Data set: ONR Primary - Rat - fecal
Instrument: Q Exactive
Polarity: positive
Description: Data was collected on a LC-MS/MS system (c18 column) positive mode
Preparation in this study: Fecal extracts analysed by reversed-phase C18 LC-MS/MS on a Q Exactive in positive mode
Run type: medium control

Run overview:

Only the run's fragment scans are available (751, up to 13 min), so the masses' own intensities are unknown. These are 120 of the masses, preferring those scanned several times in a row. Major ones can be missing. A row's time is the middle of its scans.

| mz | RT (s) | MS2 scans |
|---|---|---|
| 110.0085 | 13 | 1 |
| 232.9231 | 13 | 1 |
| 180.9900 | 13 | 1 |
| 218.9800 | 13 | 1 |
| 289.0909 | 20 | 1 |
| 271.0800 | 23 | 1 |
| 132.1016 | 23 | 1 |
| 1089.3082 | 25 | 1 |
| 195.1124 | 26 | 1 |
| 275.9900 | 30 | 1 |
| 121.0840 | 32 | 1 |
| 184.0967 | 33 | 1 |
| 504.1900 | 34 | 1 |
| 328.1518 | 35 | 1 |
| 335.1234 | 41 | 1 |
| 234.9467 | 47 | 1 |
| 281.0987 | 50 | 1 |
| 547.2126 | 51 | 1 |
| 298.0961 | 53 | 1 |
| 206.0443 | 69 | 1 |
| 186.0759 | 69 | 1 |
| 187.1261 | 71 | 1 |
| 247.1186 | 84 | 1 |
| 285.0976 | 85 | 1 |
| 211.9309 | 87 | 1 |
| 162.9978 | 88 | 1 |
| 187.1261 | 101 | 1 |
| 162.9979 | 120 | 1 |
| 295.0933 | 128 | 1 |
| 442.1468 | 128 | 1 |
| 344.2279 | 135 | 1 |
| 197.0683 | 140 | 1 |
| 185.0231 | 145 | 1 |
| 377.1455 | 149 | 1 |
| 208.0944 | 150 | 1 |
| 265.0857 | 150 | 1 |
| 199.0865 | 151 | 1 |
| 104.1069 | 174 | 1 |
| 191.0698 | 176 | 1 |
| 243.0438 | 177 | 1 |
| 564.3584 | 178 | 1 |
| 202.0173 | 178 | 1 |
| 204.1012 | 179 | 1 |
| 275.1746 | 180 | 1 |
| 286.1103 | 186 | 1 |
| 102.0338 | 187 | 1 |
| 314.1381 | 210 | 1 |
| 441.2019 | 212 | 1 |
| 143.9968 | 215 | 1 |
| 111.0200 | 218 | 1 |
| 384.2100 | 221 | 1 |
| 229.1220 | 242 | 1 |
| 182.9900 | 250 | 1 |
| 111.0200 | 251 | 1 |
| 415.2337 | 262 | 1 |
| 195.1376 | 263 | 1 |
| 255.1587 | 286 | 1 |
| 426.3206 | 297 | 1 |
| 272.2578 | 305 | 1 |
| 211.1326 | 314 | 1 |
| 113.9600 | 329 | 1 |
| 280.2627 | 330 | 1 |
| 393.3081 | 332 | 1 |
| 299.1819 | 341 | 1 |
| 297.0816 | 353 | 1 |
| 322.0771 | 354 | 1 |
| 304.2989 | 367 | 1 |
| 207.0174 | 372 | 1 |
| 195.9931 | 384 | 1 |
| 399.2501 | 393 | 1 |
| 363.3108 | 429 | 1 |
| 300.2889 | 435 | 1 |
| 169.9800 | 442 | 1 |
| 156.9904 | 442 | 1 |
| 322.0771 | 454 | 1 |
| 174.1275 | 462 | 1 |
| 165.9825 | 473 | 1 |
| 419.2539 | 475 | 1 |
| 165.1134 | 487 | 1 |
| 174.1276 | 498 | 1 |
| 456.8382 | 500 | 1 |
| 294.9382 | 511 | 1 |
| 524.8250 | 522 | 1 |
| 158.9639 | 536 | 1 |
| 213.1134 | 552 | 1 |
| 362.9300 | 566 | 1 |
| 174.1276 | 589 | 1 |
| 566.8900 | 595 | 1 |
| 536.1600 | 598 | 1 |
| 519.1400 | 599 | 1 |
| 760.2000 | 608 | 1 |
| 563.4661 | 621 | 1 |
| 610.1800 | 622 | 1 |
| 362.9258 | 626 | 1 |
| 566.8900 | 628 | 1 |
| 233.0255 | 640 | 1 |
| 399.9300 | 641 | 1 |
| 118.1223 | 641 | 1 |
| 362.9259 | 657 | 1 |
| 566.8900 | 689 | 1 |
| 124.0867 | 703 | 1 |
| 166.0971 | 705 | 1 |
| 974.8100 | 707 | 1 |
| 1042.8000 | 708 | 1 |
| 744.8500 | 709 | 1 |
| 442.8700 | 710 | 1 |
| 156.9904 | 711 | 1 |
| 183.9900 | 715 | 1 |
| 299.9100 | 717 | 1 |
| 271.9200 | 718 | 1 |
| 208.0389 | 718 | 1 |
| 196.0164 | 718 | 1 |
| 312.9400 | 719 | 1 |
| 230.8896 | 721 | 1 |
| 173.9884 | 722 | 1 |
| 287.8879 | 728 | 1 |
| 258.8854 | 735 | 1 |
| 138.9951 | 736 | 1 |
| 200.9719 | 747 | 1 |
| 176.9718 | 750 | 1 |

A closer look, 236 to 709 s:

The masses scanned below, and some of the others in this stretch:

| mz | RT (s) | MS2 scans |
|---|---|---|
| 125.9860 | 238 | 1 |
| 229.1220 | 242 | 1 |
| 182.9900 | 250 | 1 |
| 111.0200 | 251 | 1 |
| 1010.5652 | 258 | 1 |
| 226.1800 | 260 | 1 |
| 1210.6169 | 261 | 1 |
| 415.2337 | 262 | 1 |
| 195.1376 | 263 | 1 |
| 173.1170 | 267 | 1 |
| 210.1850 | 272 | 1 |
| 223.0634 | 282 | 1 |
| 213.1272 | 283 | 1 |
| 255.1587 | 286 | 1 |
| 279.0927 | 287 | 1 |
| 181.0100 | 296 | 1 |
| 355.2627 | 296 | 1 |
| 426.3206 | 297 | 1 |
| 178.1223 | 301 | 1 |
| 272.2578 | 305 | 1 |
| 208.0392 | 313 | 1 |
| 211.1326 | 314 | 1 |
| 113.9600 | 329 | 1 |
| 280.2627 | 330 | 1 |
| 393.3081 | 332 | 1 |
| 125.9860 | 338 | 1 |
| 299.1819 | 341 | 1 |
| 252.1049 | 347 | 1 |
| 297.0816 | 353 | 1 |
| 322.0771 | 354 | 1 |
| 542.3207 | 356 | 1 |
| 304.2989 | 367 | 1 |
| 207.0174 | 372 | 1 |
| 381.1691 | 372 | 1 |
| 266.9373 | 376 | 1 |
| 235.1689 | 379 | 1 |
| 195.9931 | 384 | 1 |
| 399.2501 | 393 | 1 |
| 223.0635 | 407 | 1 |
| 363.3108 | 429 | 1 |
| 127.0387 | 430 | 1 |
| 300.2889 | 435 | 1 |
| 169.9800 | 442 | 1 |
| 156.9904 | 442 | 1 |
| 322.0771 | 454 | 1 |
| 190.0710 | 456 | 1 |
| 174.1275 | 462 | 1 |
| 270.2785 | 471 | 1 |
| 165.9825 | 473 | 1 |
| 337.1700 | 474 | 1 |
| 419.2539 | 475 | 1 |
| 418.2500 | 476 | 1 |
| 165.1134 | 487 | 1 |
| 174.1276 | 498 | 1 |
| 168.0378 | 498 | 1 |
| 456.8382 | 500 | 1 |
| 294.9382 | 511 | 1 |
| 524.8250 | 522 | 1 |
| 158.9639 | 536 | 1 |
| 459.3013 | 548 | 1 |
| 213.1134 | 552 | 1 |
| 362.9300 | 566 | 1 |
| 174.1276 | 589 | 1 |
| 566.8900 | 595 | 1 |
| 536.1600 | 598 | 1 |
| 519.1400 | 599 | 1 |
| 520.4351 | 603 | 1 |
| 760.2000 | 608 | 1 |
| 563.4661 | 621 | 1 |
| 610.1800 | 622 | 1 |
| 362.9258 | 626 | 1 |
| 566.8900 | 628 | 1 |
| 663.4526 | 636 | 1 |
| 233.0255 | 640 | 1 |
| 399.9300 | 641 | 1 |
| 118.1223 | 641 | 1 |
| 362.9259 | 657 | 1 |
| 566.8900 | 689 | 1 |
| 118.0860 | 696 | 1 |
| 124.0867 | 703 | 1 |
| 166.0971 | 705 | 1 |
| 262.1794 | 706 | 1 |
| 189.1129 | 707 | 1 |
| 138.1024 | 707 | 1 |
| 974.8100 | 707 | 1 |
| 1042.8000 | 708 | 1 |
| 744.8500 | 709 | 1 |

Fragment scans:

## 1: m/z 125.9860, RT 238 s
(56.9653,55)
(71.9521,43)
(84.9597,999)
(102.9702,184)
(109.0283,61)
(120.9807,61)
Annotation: Reads as calcium adduct ion (CaC3H4NO2+). Estimated probability 0.65.

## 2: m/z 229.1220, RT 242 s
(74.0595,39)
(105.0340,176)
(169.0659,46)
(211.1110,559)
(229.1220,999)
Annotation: The ion is C15H17O2+. Estimated probability 1.00.
Ranked candidates:
- Irofulven, CC1=C(CO)C2=C(C)C3(CC3)C(C)(O)C(=O)C2=C1 as [M+H-H2O]+: 0.26
- O=C1C=CC23CCC4(CCCCC4=CC2=C1)O3 as [M+H]+: 0.04
- something else: 0.70
Peak formulas, by exact mass:
- 105.0340: C7H5O+
- 211.1110: C15H15O+
- 229.1220: C15H17O2+ (precursor)

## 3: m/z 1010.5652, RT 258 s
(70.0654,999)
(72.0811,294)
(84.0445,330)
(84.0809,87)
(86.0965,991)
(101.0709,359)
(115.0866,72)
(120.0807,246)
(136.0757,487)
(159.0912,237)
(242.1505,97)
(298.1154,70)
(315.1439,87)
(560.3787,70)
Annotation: Best ion formula, uncertain: C49H76N11O12+. A better scan would help confirm this. Estimated probability 0.76.
Peak formulas, by exact mass:
- 70.0654: C4H8N+
- 72.0811: C4H10N+
- 84.0445: C4H6NO+
- 84.0809: C5H10N+
- 86.0965: C5H12N+
- 101.0709: C4H9N2O+
- 115.0866: C5H11N2O+
- 120.0807: C8H10N+
- 136.0757: C8H10NO+
- 159.0912: C10H11N2+
- 242.1505: C11H20N3O3+

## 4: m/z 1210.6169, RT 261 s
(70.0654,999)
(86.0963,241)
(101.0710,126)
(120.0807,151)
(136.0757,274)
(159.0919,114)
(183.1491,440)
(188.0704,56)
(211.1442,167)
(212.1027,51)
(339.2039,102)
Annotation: Small ions: 159.0919 C10H11N2+, 136.0757 C8H10NO+, 120.0807 C8H10N+, 101.0710 C4H9N2O+, 86.0963 C5H12N+, 70.0654 C4H8N+. Often a marker: 136.0757 (tyrosine immonium), 120.0807 (phenylalanine immonium), 86.0963 (leucine or isoleucine immonium); isomers are possible.

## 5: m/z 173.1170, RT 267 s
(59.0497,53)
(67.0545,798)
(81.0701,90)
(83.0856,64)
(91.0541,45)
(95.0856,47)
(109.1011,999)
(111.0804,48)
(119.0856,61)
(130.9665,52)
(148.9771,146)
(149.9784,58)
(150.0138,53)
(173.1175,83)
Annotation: C9H17O3+; most likely C9H16O3 as [M+H]+. No structure assigned. Estimated probability 0.88.
Peak formulas, by exact mass:
- 59.0497: C3H7O+
- 67.0545: C5H7+
- 81.0701: C6H9+
- 83.0856: C6H11+
- 91.0541: C7H7+
- 95.0856: C7H11+
- 109.1011: C8H13+
- 111.0804: C7H11O+
- 119.0856: C9H11+
- 173.1175: C9H17O3+ (precursor)

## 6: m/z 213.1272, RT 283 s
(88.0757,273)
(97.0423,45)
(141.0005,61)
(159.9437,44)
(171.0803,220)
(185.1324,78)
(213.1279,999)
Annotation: Best ion formula, uncertain: C15H17O+.

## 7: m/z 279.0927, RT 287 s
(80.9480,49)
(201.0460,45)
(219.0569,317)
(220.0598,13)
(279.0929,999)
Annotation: Best ion formula, uncertain: C18H16OP+.

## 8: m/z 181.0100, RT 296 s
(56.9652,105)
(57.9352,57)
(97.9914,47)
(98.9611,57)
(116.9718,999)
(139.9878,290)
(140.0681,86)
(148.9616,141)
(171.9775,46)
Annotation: Reads as inorganic or metal-containing ion. Estimated probability 0.80.

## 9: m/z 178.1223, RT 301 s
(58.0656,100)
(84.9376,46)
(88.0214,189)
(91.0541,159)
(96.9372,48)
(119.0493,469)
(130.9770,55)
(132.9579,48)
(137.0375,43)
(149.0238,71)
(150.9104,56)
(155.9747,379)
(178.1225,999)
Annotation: The ion is C11H16NO+.

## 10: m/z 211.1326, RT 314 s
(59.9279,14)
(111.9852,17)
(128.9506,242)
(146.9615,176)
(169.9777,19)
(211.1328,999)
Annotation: Best ion formula, uncertain: C12H19O3+. A better scan would help confirm this.

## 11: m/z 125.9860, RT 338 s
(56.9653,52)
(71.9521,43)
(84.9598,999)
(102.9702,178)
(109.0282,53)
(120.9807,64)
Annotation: Reads as calcium adduct ion (CaC3H4NO2+). Estimated probability 0.65.

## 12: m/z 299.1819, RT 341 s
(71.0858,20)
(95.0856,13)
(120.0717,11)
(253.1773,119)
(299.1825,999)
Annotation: Best ion formula, uncertain: C14H28NaO5+. This ion alone may not settle the call. Estimated probability 0.77.
Peak formulas, by exact mass:
- 71.0858: C5H11+
- 95.0856: C7H11+
- 253.1773: C13H26NaO3+
- 299.1825: C14H28NaO5+ (precursor)

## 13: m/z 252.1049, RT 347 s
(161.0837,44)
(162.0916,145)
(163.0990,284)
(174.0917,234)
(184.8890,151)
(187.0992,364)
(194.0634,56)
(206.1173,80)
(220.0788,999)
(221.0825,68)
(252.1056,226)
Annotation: Best ion formula, uncertain: C13H18NO2S+. Estimated probability 0.51.
Peak formulas, by exact mass:
- 162.0916: C10H12NO+
- 163.0990: C10H13NO+•
- 174.0917: C11H12NO+
- 187.0992: C12H13NO+•
- 194.0634: C10H12NOS+
- 206.1173: C12H16NO2+
- 220.0788: C12H14NOS+
- 252.1056: C13H18NO2S+ (precursor)

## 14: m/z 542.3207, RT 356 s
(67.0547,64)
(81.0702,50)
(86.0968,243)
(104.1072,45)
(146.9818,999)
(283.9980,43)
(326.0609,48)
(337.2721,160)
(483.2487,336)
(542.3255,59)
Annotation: C26H50NNaO7P+; most likely C26H50NO7P as [M+Na]+. No structure assigned. Estimated probability 0.92. Likely class: Glycerophospholipids.
Peak formulas, by exact mass:
- 67.0547: C5H7+
- 81.0702: C6H9+
- 86.0968: C5H12N+
- 104.1072: C5H14NO+
- 146.9818: C2H5NaO4P+
- 483.2487: C23H41NaO7P+
- 542.3255: C26H50NNaO7P+ (precursor)

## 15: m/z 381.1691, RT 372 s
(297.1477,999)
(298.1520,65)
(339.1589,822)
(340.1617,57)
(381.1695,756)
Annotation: Best ion formula, uncertain: C23H25O5+. Estimated probability 0.51.
Ranked candidates for C23H24O5 [M+H]+:
- CCC1=C(c2ccc(OC(C)=O)cc2)C(C)(C)Oc2cc(OC(C)=O)ccc21: 0.14
- CC(=O)Oc1c(OC(C)=O)c2c(C)coc2c2ccc3c(c12)CCCC3(C)C: 0.11
- [4-(7-acetyloxy-2-butyl-2H-chromen-3-yl)phenyl] acetate, CCCCC1Oc2cc(OC(C)=O)ccc2C=C1c1ccc(OC(C)=O)cc1: 0.05
- something else: 0.70
Peak formulas, by exact mass:
- 297.1477: C19H21O3+
- 339.1589: C21H23O4+
- 381.1695: C23H25O5+ (precursor)

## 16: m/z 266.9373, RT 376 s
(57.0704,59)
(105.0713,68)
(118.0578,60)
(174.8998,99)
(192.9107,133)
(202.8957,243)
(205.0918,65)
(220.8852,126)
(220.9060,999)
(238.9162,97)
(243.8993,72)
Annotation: Reads as inorganic or metal-containing ion. Estimated probability 0.80.

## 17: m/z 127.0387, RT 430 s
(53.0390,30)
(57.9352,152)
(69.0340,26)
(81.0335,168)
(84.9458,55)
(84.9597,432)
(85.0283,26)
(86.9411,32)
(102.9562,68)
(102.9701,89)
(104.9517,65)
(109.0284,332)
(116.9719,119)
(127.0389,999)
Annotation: The ion is C6H7O3+.

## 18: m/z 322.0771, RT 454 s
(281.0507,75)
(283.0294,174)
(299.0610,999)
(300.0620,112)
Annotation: Reads as siloxane background ion. Estimated probability 0.95.

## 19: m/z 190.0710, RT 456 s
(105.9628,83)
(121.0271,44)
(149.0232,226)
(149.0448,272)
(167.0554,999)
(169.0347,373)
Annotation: Reads as siloxane background ion. Estimated probability 0.95.

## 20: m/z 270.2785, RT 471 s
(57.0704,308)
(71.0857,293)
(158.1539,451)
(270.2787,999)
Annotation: C17H36NO+; most likely C17H35NO as [M+H]+. No structure assigned. Estimated probability 0.97.
Ranked candidates for C17H35NO [M+H]+:
- N,N-bis(2-ethylhexyl)formamide, CCCCC(CC)CN(C=O)CC(CC)CCCC: 0.28
- N,N-dioctylformamide, CCCCCCCCN(C=O)CCCCCCCC: 0.06
- N-octylnonanamide, CCCCCCCCNC(=O)CCCCCCCC: 0.04
- something else: 0.62
Peak formulas, by exact mass:
- 57.0704: C4H9+
- 71.0857: C5H11+
- 158.1539: C9H20NO+
- 270.2787: C17H36NO+ (precursor)

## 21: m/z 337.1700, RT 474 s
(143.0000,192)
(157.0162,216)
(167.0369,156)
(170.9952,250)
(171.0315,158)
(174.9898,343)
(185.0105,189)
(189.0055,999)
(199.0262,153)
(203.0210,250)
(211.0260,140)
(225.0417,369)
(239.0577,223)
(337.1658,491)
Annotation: Reads as nickel adduct ion (NiC15H35O2S+). Estimated probability 0.66.

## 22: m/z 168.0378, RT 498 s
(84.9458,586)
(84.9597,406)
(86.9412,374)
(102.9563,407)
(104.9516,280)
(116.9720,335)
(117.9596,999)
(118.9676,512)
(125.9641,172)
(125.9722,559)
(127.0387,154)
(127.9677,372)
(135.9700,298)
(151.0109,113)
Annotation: Reads as inorganic or metal-containing ion. Estimated probability 0.80.

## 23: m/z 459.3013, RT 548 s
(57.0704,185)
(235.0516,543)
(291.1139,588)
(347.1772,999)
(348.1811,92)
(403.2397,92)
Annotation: C28H44O3P+; most likely C28H43O3P as [M+H]+. No structure assigned. Estimated probability 0.90. Likely class: Benzene and substituted derivatives.
Ranked candidates for C28H43O3P [M+H]+:
- bis(2,4-ditert-butylphenyl) hydrogen phosphite, CC(C)(C)c1ccc(OP(O)Oc2ccc(C(C)(C)C)cc2C(C)(C)C)c(C(C)(C)C)c1: 0.49
- bis(3,5-ditert-butylphenyl) hydrogen phosphite, CC(C)(C)c1cc(OP(O)Oc2cc(C(C)(C)C)cc(C(C)(C)C)c2)cc(C(C)(C)C)c1: 0.03
- bis(3,4-ditert-butylphenyl) hydrogen phosphite, CC(C)(C)c1ccc(OP(O)Oc2ccc(C(C)(C)C)c(C(C)(C)C)c2)cc1C(C)(C)C: 0.03
- something else: 0.45
Peak formulas, by exact mass:
- 57.0704: C4H9+
- 235.0516: C12H12O3P+
- 291.1139: C16H20O3P+
- 347.1772: C20H28O3P+
- 403.2397: C24H36O3P+

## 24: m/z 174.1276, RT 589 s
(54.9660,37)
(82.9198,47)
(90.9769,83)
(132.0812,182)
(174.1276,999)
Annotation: C12H16N+; most likely C12H15N as [M+H]+. No structure assigned. Estimated probability 0.96.
Peak formulas, by exact mass:
- 132.0812: C9H10N+
- 174.1276: C12H16N+ (precursor)

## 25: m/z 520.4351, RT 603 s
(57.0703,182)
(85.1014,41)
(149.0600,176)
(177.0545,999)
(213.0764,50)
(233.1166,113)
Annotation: C32H58NO4+; most likely C32H54O4 as [M+NH4]+. No structure assigned. Estimated probability 0.99.
Peak formulas, by exact mass:
- 57.0703: C4H9+
- 85.1014: C6H13+
- 149.0600: C9H9O2+
- 177.0545: C10H9O3+
- 233.1166: C14H17O3+

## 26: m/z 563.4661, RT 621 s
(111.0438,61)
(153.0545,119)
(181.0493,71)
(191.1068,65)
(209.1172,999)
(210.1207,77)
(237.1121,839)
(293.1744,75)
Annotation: The ion is C35H63O5+. Estimated probability 0.98.
Peak formulas, by exact mass:
- 111.0438: C6H7O2+
- 153.0545: C8H9O3+
- 181.0493: C9H9O4+
- 191.1068: C12H15O2+
- 209.1172: C12H17O3+
- 237.1121: C13H17O4+
- 293.1744: C17H25O4+

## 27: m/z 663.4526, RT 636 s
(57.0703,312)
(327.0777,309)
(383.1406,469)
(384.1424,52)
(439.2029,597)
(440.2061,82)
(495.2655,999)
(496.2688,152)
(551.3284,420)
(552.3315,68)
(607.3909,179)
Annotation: [M+H]+ of C42H63O4P. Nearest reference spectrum Tris(2,4-di-tert-butylphenyl)phosphate, CC(C)(C)c1ccc(OP(=O)(Oc2ccc(C(C)(C)C)cc2C(C)(C)C)Oc2ccc(C(C)(C)C)cc2C(C)(C)C)c(C(C)(C)C)c1; the fit is partial, so an isomer is as likely. Belongs to Organic acids and derivatives / Organic phosphoric acids and derivatives.
Peak formulas, by exact mass:
- 327.0777: C18H16O4P+
- 383.1406: C22H24O4P+
- 439.2029: C26H32O4P+
- 495.2655: C30H40O4P+
- 551.3284: C34H48O4P+
- 607.3909: C38H56O4P+

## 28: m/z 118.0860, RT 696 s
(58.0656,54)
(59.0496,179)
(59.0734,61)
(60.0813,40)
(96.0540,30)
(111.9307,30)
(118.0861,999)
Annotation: The ion is C5H12NO2+. Estimated probability 1.00.
Ranked candidates for C5H12NO2 [M]+:
- methoxycarbonyl(trimethyl)azanium, COC(=O)[N+](C)(C)C: 0.24
- C[N+](C)(C)COC=O (in silico): 0.04
- something else: 0.72
Peak formulas, by exact mass:
- 58.0656: C3H8N+
- 59.0496: C3H7O+
- 60.0813: C3H10N+
- 118.0861: C5H12NO2+ (precursor)

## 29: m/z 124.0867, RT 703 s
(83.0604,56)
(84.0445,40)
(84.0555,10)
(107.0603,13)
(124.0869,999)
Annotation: The ion is C6H10N3+. Estimated probability 1.00.
Peak formulas, by exact mass:
- 83.0604: C4H7N2+
- 84.0555: C3H6N3+
- 107.0603: C6H7N2+
- 124.0869: C6H10N3+ (precursor)

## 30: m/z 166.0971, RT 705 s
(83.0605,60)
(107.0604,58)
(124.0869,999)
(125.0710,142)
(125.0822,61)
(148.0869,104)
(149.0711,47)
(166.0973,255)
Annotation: C8H12N3O+; most likely C8H11N3O as [M+H]+. No structure assigned. Estimated probability 0.88.
Ranked candidates for C8H11N3O [M+H]+:
- N-(2,5-dimethylpyrimidin-4-yl)acetamide, CC(=O)Nc1nc(C)ncc1C (in silico): 0.09
- CC(=O)Nc1cnc(C)nc1C (in silico): 0.04
- CC(=O)Nc1nc(C)cnc1C (in silico): 0.04
- something else: 0.83
Peak formulas, by exact mass:
- 83.0605: C4H7N2+
- 107.0604: C6H7N2+
- 124.0869: C6H10N3+
- 125.0710: C6H9N2O+
- 148.0869: C8H10N3+
- 149.0711: C8H9N2O+
- 166.0973: C8H12N3O+ (precursor)

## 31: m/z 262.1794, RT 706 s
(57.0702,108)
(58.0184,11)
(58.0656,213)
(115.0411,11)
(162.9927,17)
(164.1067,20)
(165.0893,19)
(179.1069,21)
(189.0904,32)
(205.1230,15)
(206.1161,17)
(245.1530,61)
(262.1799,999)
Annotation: The ion is C16H24NO2+. Estimated probability 1.00.
Peak formulas, by exact mass:
- 57.0702: C4H9+
- 58.0656: C3H8N+
- 164.1067: C10H14NO+
- 179.1069: C11H15O2+
- 189.0904: C12H13O2+
- 205.1230: C13H17O2+
- 245.1530: C16H21O2+
- 262.1799: C16H24NO2+ (precursor)

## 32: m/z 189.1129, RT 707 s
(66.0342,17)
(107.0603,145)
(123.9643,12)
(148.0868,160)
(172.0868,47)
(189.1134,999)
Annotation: The ion is C10H13N4+. Estimated probability 0.99.
Peak formulas, by exact mass:
- 66.0342: C4H4N+
- 107.0603: C6H7N2+
- 148.0868: C8H10N3+
- 172.0868: C10H10N3+
- 189.1134: C10H13N4+ (precursor)

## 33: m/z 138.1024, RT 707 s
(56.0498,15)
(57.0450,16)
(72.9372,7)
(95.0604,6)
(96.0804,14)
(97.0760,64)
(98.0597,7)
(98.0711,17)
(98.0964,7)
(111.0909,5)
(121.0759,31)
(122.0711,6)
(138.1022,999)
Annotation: The ion is C7H12N3+. Estimated probability 0.92.
Peak formulas, by exact mass:
- 56.0498: C3H6N+
- 57.0450: C2H5N2+
- 95.0604: C5H7N2+
- 96.0804: C6H10N+
- 97.0760: C5H9N2+
- 98.0711: C4H8N3+
- 98.0964: C6H12N+
- 111.0909: C6H11N2+
- 121.0759: C7H9N2+
- 122.0711: C6H8N3+
- 138.1022: C7H12N3+ (precursor)

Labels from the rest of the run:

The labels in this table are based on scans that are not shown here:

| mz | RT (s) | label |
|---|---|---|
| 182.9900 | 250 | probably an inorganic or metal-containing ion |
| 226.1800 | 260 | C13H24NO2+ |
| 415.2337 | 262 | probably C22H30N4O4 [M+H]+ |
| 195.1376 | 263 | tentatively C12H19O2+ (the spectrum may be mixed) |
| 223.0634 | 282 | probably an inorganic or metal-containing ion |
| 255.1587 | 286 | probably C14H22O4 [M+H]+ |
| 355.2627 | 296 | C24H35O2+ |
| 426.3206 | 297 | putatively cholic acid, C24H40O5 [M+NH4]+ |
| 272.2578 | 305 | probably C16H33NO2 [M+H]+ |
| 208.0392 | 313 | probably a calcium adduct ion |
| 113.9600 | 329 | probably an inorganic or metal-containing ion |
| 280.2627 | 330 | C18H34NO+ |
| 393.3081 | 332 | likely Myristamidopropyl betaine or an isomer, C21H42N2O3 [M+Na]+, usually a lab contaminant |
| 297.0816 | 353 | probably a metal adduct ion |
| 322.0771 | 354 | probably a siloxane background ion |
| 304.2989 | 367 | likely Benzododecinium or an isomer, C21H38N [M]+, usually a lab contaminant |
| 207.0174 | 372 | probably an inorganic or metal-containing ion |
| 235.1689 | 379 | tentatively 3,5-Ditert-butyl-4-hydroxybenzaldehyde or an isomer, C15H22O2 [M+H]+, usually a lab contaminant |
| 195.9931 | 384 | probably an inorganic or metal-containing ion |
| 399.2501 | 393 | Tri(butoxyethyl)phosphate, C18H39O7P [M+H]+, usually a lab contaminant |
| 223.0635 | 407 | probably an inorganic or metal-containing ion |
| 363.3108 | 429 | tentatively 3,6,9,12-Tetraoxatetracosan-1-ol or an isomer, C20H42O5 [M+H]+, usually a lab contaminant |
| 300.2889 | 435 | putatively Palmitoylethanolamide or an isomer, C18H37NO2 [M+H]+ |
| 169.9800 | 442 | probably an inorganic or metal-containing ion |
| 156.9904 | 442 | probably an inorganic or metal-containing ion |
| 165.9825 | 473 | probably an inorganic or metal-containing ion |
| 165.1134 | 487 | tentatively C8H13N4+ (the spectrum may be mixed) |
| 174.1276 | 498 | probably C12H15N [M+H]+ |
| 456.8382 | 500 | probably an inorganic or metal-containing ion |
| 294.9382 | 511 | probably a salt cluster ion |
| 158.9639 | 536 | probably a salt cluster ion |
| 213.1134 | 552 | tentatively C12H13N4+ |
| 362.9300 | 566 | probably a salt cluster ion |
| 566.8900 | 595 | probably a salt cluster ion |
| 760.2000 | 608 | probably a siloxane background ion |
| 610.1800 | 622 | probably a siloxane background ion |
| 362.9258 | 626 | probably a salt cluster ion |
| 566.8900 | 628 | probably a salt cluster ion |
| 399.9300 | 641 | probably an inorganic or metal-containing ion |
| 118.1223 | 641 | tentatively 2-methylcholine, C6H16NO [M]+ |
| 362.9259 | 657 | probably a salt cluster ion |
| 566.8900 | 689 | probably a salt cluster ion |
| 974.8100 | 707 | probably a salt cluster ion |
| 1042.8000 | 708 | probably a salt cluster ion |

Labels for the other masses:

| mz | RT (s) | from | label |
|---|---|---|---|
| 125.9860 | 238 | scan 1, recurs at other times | probably a calcium adduct ion (perhaps background, or a peak's tail) |
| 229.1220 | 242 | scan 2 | C15H17O2+ |
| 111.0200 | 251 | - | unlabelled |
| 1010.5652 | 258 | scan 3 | tentatively C49H76N11O12+ |
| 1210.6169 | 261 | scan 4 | unlabelled |
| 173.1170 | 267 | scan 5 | probably C9H16O3 [M+H]+ |
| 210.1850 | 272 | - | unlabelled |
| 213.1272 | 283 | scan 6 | tentatively C15H17O+ |
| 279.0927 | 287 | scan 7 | tentatively C18H16OP+ |
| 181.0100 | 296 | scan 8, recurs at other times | probably an inorganic or metal-containing ion (perhaps background, or a peak's tail) |
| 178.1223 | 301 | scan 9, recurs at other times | probably C11H16NO+ (perhaps background, or a peak's tail) |
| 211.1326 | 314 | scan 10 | tentatively C12H19O3+ |
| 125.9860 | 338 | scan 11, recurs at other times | probably a calcium adduct ion (perhaps background, or a peak's tail) |
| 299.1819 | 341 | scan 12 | tentatively C14H28NaO5+ |
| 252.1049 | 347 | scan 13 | tentatively C13H18NO2S+ |
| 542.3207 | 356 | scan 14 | probably C26H50NO7P [M+Na]+ |
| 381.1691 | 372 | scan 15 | tentatively C23H25O5+ |
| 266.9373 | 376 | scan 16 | probably an inorganic or metal-containing ion |
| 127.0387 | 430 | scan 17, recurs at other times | probably C6H7O3+ (perhaps background, or a peak's tail) |
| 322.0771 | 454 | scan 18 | probably a siloxane background ion |
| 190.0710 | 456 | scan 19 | probably a siloxane background ion |
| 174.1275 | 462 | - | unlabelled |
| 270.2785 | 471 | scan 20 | probably C17H35NO [M+H]+ |
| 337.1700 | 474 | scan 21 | probably a nickel adduct ion |
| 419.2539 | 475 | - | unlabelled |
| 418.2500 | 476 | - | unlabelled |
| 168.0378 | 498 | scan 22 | probably an inorganic or metal-containing ion |
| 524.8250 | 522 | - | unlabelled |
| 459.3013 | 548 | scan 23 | probably C28H43O3P [M+H]+ |
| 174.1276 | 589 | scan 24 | probably C12H15N [M+H]+ |
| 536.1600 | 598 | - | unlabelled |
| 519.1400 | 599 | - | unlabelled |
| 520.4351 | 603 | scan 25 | probably C32H54O4 [M+NH4]+ |
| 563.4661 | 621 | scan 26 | C35H63O5+ |
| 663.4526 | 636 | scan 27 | tentatively Tris(2,4-di-tert-butylphenyl)phosphate or an isomer, C42H63O4P [M+H]+, usually a lab contaminant |
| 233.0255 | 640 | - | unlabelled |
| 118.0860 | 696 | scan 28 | C5H12NO2+ |
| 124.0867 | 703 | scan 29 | C6H10N3+ |
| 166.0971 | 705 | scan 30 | probably C8H11N3O [M+H]+ |
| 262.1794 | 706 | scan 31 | C16H24NO2+ |
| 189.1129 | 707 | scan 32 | C10H13N4+ |
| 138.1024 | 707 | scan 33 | C7H12N3+ |
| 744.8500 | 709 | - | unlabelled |